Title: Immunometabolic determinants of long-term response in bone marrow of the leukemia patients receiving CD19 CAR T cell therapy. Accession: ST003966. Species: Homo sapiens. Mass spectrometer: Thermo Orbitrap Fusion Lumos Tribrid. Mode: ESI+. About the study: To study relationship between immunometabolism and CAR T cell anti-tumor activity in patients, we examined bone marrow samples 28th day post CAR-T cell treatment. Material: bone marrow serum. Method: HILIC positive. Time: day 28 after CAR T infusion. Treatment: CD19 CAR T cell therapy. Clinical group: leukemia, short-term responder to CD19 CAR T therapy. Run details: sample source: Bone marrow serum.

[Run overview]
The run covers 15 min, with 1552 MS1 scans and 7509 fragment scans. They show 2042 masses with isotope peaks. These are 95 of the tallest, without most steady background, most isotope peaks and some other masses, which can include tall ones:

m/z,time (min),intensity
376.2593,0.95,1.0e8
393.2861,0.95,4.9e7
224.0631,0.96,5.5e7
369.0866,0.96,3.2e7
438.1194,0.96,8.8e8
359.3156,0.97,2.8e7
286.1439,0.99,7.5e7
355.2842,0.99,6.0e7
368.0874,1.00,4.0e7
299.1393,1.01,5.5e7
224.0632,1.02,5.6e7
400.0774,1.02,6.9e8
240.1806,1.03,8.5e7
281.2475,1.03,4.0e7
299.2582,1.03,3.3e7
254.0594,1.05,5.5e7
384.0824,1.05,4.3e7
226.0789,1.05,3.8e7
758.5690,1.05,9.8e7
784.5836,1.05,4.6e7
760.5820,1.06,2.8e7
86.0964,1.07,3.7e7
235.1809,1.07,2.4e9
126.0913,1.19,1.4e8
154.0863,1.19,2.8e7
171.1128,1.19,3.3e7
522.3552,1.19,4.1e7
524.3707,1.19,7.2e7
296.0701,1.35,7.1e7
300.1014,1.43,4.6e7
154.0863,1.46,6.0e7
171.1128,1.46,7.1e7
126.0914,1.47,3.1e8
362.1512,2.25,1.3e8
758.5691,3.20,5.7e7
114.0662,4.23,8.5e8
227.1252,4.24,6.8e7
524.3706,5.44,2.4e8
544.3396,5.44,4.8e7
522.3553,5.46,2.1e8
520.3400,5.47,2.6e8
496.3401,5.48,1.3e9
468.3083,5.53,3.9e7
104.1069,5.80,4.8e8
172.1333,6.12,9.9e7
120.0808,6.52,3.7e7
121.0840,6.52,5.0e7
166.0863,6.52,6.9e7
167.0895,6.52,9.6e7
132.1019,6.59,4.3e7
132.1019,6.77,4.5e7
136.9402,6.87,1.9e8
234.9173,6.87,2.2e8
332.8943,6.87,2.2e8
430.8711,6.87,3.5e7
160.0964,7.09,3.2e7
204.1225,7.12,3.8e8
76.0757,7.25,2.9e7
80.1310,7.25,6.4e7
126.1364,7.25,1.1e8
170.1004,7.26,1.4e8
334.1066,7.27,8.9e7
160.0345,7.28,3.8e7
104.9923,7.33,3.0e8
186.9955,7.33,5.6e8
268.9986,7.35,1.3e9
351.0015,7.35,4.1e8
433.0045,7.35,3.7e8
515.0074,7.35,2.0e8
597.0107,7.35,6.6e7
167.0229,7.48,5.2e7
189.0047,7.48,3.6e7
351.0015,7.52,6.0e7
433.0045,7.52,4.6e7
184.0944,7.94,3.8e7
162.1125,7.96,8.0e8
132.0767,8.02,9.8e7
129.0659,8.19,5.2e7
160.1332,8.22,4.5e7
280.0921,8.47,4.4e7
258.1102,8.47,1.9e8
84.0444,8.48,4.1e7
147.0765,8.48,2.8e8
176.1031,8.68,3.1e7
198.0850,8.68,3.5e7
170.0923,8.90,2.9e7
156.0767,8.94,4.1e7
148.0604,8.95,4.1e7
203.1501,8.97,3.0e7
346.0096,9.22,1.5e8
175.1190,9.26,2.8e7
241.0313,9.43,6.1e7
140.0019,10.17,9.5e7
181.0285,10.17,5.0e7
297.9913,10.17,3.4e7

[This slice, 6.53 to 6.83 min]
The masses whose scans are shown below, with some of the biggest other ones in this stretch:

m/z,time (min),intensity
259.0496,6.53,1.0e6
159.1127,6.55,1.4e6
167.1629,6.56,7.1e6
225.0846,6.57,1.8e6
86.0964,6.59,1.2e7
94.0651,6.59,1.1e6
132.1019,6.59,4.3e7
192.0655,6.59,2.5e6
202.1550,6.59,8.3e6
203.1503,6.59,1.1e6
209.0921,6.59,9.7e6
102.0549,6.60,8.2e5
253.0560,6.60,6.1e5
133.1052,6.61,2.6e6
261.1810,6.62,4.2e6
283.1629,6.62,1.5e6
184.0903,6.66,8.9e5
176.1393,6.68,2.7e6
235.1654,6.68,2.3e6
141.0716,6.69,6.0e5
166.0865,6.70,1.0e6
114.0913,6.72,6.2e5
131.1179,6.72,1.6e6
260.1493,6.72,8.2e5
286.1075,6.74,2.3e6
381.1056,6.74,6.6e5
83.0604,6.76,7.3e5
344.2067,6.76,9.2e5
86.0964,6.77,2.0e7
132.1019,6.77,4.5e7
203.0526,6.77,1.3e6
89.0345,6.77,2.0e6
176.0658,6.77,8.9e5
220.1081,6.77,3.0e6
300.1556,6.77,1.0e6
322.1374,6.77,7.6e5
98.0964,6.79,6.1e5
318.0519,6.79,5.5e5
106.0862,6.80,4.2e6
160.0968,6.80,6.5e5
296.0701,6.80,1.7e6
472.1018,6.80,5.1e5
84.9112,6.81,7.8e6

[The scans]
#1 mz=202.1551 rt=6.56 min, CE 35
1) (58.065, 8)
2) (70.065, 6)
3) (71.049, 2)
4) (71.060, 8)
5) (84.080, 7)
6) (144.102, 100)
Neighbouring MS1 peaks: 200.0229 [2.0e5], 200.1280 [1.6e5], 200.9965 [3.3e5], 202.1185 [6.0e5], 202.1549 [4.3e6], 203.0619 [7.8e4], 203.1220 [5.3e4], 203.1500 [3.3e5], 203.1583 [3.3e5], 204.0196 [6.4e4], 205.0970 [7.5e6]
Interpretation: C9H20N3O2+; most likely C9H19N3O2 as [M+H]+. No structure assigned.
Annotated peaks: 144.102 C7H14NO2+ (loss of C2H6N2) | 84.080 C5H10N+ | 71.060 C3H7N2+ | 70.065 C4H8N+ | 58.065 C3H8N+

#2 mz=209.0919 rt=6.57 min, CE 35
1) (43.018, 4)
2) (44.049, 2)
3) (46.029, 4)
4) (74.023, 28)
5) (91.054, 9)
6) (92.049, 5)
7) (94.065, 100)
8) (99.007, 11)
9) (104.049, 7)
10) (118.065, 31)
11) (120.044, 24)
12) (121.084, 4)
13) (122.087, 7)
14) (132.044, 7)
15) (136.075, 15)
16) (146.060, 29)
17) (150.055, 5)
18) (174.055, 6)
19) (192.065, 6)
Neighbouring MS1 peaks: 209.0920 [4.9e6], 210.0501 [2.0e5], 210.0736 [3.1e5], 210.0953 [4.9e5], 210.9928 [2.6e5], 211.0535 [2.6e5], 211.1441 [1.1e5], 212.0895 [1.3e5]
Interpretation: Putatively Kynurenine (C10H12N2O3, [M+H]+): Nc1ccccc1C(=O)CC(N)C(=O)O. (Organic oxygen compounds > Organooxygen compounds).
Annotated peaks: 192.065 C10H10NO3+ (loss of NH3) | 174.055 C10H8NO2+ (loss of H2O + NH3) | 150.055 C8H8NO2+ (loss of C2H5NO) | 146.060 C9H8NO+ (loss of CH5NO2) | 136.075 C8H10NO+ (piece *CC(=O)c1ccccc1N) | 132.044 C8H6NO+ (loss of C2H7NO2) | 120.044 C7H6NO+ (piece *C(=O)c1ccccc1N) | 118.065 C8H8N+ (loss of C2H5NO3) | 104.049 C7H6N+ | 99.007 C4H3O3+ | 94.065 C6H8N+ (piece *c1ccccc1N) | 92.049 C6H6N+ (piece *c1ccccc1N) | 91.054 C7H7+ | 74.023 C2H4NO2+ | 46.029 CH4NO+ | 44.049 C2H6N+ | 43.018 C2H3O+

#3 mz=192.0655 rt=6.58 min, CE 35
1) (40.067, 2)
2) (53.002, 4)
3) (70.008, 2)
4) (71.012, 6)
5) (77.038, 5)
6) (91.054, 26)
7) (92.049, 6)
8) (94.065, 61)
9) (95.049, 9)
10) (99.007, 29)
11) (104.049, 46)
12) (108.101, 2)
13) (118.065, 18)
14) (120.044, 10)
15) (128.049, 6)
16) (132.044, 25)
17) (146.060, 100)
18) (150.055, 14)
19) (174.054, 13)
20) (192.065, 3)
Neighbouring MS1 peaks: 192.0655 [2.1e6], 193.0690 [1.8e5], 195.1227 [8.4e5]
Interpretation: Appears at about the same time as scan 2, and together they fit one molecule, C10H12N2O3, as [M+H]+ there and [M+H-NH3]+ here. That would make the ion C10H10NO3+.
Annotated peaks: 192.065 precursor | 174.054 C10H8NO2+ (loss of H2O) | 150.055 C8H8NO2+ (loss of C2H2O) | 146.060 C9H8NO+ (loss of CH2O2) | 132.044 C8H6NO+ (loss of C2H4O2) | 128.049 C9H6N+ (loss of CH2O2 + H2O) | 120.044 C7H6NO+ (loss of C3H4O2) | 118.065 C8H8N+ (loss of C2H2O3) | 104.049 C7H6N+ (loss of C3H4O3) | 99.007 C4H3O3+ (loss of C6H7N) | 95.049 C6H7O+ (loss of C4H3NO2) | 94.065 C6H8N+ (loss of C4H2O3) | 92.049 C6H6N+ | 91.054 C7H7+ | 77.038 C6H5+ | 71.012 C3H3O2+

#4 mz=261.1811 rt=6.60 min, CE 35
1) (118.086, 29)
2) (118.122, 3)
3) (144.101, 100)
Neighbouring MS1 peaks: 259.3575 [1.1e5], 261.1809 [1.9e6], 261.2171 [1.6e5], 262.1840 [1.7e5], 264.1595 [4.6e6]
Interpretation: Composition C12H25N2O4+; not identified further.
Annotated peaks: 144.101 C7H14NO2+ | 118.086 C5H12NO2+

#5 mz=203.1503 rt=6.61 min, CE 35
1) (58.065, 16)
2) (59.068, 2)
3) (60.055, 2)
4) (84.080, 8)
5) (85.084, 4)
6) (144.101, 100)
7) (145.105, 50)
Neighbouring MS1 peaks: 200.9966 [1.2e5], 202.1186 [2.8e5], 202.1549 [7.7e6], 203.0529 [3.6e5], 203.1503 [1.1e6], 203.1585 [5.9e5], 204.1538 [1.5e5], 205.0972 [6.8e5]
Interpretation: Tentative composition C8H19N4O2+. Likely class: Carboxylic acids and derivatives.
Annotated peaks: 144.101 C7H14NO2+ (loss of CH5N3) | 84.080 C5H10N+ | 58.065 C3H8N+

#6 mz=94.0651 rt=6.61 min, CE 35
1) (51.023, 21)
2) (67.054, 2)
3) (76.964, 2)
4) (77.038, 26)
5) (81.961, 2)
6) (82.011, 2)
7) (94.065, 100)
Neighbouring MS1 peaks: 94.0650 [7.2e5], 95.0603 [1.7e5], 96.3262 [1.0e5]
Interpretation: Elutes with scan 2, whose fragments include this mass, so it may be a piece formed before the scan. From this scan alone: Composition C6H8N+; not identified further. Likely class: Benzene and substituted derivatives.
Annotated peaks: 94.065 precursor | 77.038 C6H5+ (loss of NH3) | 67.054 C5H7+ (loss of HCN) | 51.023 C4H3+ (loss of C2H5N)

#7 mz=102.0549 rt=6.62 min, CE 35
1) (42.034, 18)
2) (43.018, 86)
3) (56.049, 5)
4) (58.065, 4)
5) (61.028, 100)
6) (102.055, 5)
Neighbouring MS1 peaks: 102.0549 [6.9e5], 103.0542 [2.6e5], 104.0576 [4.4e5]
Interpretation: Composition C4H8NO2+; not identified further.
Annotated peaks: 102.055 precursor | 61.028 C2H5O2+ (loss of C2H3N) | 58.065 C3H8N+ (loss of CO2) | 56.049 C3H6N+ (loss of CH2O2) | 43.018 C2H3O+ (loss of C2H5NO) | 42.034 C2H4N+ (loss of C2H4O2)

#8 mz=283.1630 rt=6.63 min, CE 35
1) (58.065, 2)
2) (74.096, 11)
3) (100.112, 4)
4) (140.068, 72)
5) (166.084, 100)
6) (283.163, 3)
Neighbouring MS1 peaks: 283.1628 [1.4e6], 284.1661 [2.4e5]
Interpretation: Composition C12H24N2NaO4+; not identified further. Another ion of the same compound would help confirm this.
Annotated peaks: 283.163 precursor | 166.084 C7H13NNaO2+ | 140.068 C5H11NNaO2+ | 74.096 C4H12N+

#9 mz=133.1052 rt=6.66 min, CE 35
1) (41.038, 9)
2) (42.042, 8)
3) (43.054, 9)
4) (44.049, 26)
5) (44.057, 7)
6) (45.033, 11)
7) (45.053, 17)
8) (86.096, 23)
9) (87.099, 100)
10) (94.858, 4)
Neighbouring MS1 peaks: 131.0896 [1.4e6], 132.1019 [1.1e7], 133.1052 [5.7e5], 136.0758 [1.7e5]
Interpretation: Composition C6H14NO2+; not identified further. The selected precursor is its M+1 isotope peak.

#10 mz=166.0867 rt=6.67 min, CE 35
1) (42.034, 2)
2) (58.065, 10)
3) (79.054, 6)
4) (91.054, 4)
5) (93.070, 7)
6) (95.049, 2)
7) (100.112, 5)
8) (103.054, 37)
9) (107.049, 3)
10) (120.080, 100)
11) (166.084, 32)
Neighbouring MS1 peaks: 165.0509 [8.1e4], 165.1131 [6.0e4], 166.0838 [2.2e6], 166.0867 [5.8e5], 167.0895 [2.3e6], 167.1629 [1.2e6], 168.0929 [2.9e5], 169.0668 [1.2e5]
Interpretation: Mass differences fit CH2O2 to 120.080. By mass alone: 120.080 C8H10N+, 103.054 C8H7+, 100.112 C6H14N+, 93.070 C7H9+, 79.054 C6H7+, 58.065 C3H8N+. Possible markers: 120.080 (phenylalanine immonium).

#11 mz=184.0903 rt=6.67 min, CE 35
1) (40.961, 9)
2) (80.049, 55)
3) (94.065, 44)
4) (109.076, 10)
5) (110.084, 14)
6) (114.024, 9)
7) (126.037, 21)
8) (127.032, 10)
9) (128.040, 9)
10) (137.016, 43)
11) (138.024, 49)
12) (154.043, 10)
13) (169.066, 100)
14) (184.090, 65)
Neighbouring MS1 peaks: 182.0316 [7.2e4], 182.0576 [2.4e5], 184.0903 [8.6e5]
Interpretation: C8H14N3S+; most likely C8H13N3S as [M+H]+. No structure assigned.
Annotated peaks: 184.090 precursor | 169.066 C7H11N3S+• | 154.043 C6H8N3S+ (loss of C2H6) | 138.024 C6H6N2S+• | 127.032 C5H7N2S+ (loss of C3H7N) | 126.037 C6H8NS+ (loss of C2H6N2) | 109.076 C6H9N2+ (loss of C2H5NS) | 94.065 C6H8N+ (loss of C2H6N2S) | 80.049 C5H6N+

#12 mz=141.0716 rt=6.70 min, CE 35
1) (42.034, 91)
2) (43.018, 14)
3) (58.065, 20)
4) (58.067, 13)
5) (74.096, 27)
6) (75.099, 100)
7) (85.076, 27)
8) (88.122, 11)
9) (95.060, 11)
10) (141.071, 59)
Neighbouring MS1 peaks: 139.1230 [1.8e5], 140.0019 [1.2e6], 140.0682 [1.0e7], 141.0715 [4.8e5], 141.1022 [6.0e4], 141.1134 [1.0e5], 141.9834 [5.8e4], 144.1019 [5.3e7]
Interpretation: Unassigned.

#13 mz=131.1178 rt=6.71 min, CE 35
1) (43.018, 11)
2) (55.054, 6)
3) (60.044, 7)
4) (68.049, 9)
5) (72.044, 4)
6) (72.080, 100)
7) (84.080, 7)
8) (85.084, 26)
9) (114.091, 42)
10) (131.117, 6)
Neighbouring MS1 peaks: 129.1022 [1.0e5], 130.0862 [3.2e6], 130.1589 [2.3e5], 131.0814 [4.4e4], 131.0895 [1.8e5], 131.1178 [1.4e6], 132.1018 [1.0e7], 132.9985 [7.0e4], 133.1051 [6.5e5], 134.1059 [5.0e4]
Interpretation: Formula C6H14N2O, ion [M+H]+. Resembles N-acetylputrescine (CC(O)=NCCCCN) but not peak for peak; possibly an isomer. Compound class: Organic acids and derivatives > Carboximidic acids and derivatives.
Annotated peaks: 131.117 precursor | 114.091 C6H12NO+ (loss of NH3) | 72.080 C4H10N+ (loss of C2H5NO) | 72.044 C3H6NO+ (loss of C3H9N) | 60.044 C2H6NO+ (loss of C4H9N) | 55.054 C4H7+ (loss of C2H8N2O) | 43.018 C2H3O+ (loss of C4H12N2)

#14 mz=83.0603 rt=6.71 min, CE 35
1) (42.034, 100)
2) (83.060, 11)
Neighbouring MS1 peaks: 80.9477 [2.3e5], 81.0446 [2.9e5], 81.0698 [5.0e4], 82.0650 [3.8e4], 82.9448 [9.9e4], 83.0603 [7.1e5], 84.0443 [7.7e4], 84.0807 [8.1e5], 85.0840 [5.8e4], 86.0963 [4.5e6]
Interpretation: Composition C4H7N2+; not identified further.
Annotated peaks: 83.060 precursor | 42.034 C2H4N+ (loss of C2H3N)

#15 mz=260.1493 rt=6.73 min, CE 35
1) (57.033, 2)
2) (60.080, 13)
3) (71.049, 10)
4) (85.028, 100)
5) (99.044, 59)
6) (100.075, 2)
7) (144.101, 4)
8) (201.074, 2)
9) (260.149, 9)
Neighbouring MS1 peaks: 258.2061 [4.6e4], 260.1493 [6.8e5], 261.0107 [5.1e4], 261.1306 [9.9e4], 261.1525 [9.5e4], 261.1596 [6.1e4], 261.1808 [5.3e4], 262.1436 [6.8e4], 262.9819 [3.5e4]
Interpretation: Level 3: CAR 5:1;O | C12H21NO5 | [M+H]+.
Annotated peaks: 260.149 precursor | 99.044 C5H7O2+ | 85.028 C4H5O2+ | 71.049 C4H7O+ | 60.080 C3H10N+

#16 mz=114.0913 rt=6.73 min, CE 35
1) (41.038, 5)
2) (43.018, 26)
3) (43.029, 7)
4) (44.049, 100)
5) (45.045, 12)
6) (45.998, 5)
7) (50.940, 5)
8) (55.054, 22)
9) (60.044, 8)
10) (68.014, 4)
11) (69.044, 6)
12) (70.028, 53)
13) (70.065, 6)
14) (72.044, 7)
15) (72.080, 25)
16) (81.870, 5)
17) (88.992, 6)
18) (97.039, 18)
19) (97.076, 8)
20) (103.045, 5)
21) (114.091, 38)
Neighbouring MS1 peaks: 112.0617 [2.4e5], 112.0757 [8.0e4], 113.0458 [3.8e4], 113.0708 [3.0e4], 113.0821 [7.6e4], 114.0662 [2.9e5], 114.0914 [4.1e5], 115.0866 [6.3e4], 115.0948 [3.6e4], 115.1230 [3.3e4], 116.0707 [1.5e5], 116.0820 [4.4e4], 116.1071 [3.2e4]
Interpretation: C6H12NO+; most likely C6H11NO as [M+H]+. No structure assigned.
Annotated peaks: 114.091 precursor | 72.080 C4H10N+ (loss of C2H2O) | 72.044 C3H6NO+ (loss of C3H6) | 70.065 C4H8N+ (loss of C2H4O) | 70.028 C3H4NO+ (loss of C3H8) | 60.044 C2H6NO+ (loss of C4H6) | 55.054 C4H7+ (loss of C2H5NO) | 44.049 C2H6N+ (loss of C4H6O) | 43.018 C2H3O+ (loss of C4H9N) | 41.038 C3H5+ (loss of C3H7NO)

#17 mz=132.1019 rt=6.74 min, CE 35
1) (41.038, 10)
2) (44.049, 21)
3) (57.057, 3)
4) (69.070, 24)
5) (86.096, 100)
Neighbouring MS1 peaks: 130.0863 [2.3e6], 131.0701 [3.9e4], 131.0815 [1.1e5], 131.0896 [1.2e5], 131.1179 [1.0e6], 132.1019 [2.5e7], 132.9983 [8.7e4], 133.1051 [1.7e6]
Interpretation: Likely Leucine, CC(C)CC(N)C(=O)O or a close isomer (C6H13NO2, [M+H]+). Likely class: Carboxylic acids and derivatives.
Annotated peaks: 86.096 C5H12N+ (loss of CH2O2) | 69.070 C5H9+ (loss of CH5NO2) | 44.049 C2H6N+ (loss of C4H8O2) | 41.038 C3H5+ (loss of C3H9NO2)
Chance of each structure for C6H13NO2 [M+H]+: 41% Leucine, CC(C)CC(N)C(=O)O | 59% none of these

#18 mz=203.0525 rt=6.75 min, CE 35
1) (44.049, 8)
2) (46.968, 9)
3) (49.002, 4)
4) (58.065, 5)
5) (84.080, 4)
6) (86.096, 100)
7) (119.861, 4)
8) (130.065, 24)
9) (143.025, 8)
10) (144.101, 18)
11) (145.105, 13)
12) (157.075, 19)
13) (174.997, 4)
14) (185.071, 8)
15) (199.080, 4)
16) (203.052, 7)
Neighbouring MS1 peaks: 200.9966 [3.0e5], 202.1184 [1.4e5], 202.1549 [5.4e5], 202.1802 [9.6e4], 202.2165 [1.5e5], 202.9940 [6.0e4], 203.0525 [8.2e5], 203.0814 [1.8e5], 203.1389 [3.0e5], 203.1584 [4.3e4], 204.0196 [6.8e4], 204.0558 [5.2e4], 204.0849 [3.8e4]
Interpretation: By mass alone: 130.065 C9H8N+, 44.049 C2H6N+. Possible markers: 130.065 (indole methylene).

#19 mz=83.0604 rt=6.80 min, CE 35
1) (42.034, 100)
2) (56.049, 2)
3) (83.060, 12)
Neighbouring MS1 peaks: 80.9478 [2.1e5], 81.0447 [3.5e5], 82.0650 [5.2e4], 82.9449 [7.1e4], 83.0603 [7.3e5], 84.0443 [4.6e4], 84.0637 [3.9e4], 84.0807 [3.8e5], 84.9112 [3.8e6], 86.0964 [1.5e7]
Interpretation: Composition C4H7N2+; not identified further.
Annotated peaks: 83.060 precursor | 42.034 C2H4N+ (loss of C2H3N)

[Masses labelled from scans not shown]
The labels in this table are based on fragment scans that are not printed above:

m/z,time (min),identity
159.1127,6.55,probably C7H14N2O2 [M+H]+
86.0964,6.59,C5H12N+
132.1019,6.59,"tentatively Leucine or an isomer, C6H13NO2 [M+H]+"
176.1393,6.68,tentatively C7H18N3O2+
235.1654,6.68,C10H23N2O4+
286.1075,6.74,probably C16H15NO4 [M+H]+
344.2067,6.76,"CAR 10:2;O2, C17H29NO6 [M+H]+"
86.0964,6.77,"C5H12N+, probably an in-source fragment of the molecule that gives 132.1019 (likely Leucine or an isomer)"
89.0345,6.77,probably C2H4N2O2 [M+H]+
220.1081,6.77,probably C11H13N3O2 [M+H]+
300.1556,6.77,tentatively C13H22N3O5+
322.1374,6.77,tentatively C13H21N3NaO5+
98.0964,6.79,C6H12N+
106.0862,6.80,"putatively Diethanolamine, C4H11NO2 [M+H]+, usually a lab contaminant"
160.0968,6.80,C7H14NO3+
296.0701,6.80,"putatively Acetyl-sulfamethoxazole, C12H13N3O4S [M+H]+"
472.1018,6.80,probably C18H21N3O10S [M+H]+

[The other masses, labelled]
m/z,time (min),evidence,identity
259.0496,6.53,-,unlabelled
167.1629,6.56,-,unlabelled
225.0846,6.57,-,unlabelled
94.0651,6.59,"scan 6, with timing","C6H8N+, probably an in-source fragment of the molecule that gives 209.0921 (putatively Kynurenine)"
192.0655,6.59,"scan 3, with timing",probably [M+H-NH3]+ of the molecule that gives 209.0921 (putatively Kynurenine)
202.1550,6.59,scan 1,probably C9H19N3O2 [M+H]+
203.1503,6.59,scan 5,tentatively C8H19N4O2+
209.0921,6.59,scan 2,"putatively Kynurenine, C10H12N2O3 [M+H]+"
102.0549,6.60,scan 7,C4H8NO2+
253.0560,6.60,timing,probably [M+2Na-H]+ of the molecule that gives 209.0921 (putatively Kynurenine)
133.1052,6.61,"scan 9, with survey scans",probably an isotope peak of 132.1019
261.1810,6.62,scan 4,C12H25N2O4+
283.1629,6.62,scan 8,probably C12H24N2NaO4+
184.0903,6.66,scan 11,probably C8H13N3S [M+H]+
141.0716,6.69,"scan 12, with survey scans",probably an isotope peak of 140.0682
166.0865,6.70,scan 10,unlabelled
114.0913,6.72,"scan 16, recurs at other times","probably C6H11NO [M+H]+ (perhaps background, or a peak's tail)"
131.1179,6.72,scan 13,"tentatively N-acetylputrescine or an isomer, C6H14N2O [M+H]+"
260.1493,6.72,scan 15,"CAR 5:1;O, C12H21NO5 [M+H]+"
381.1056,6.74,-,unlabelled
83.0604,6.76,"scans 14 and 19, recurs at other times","C4H7N2+ (perhaps background, or a peak's tail)"
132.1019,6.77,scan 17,"likely Leucine or an isomer, C6H13NO2 [M+H]+"
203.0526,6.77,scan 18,unlabelled
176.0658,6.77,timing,probably [M+2Na-H]+ of the molecule that gives 132.1019 (likely Leucine or an isomer)
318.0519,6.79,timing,probably [M+Na]+ of the molecule that gives 296.0701 (putatively Acetyl-sulfamethoxazole)
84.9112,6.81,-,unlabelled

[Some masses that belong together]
- At 6.59 min, 4 masses probably come from one molecule, putatively Kynurenine (C10H12N2O3): 209.0921 [M+H]+, 253.0560 [M+2Na-H]+, 192.0655 [M+H-NH3]+ and 94.0651 fragment.
- At 6.77 min, 3 masses probably come from one molecule, likely Leucine or an isomer (C6H13NO2): 132.1019 [M+H]+, 176.0658 [M+2Na-H]+ and 86.0964 fragment.
- At 6.80 min, 2 masses probably come from one molecule, putatively Acetyl-sulfamethoxazole (C12H13N3O4S): 296.0701 [M+H]+ and 318.0519 [M+Na]+.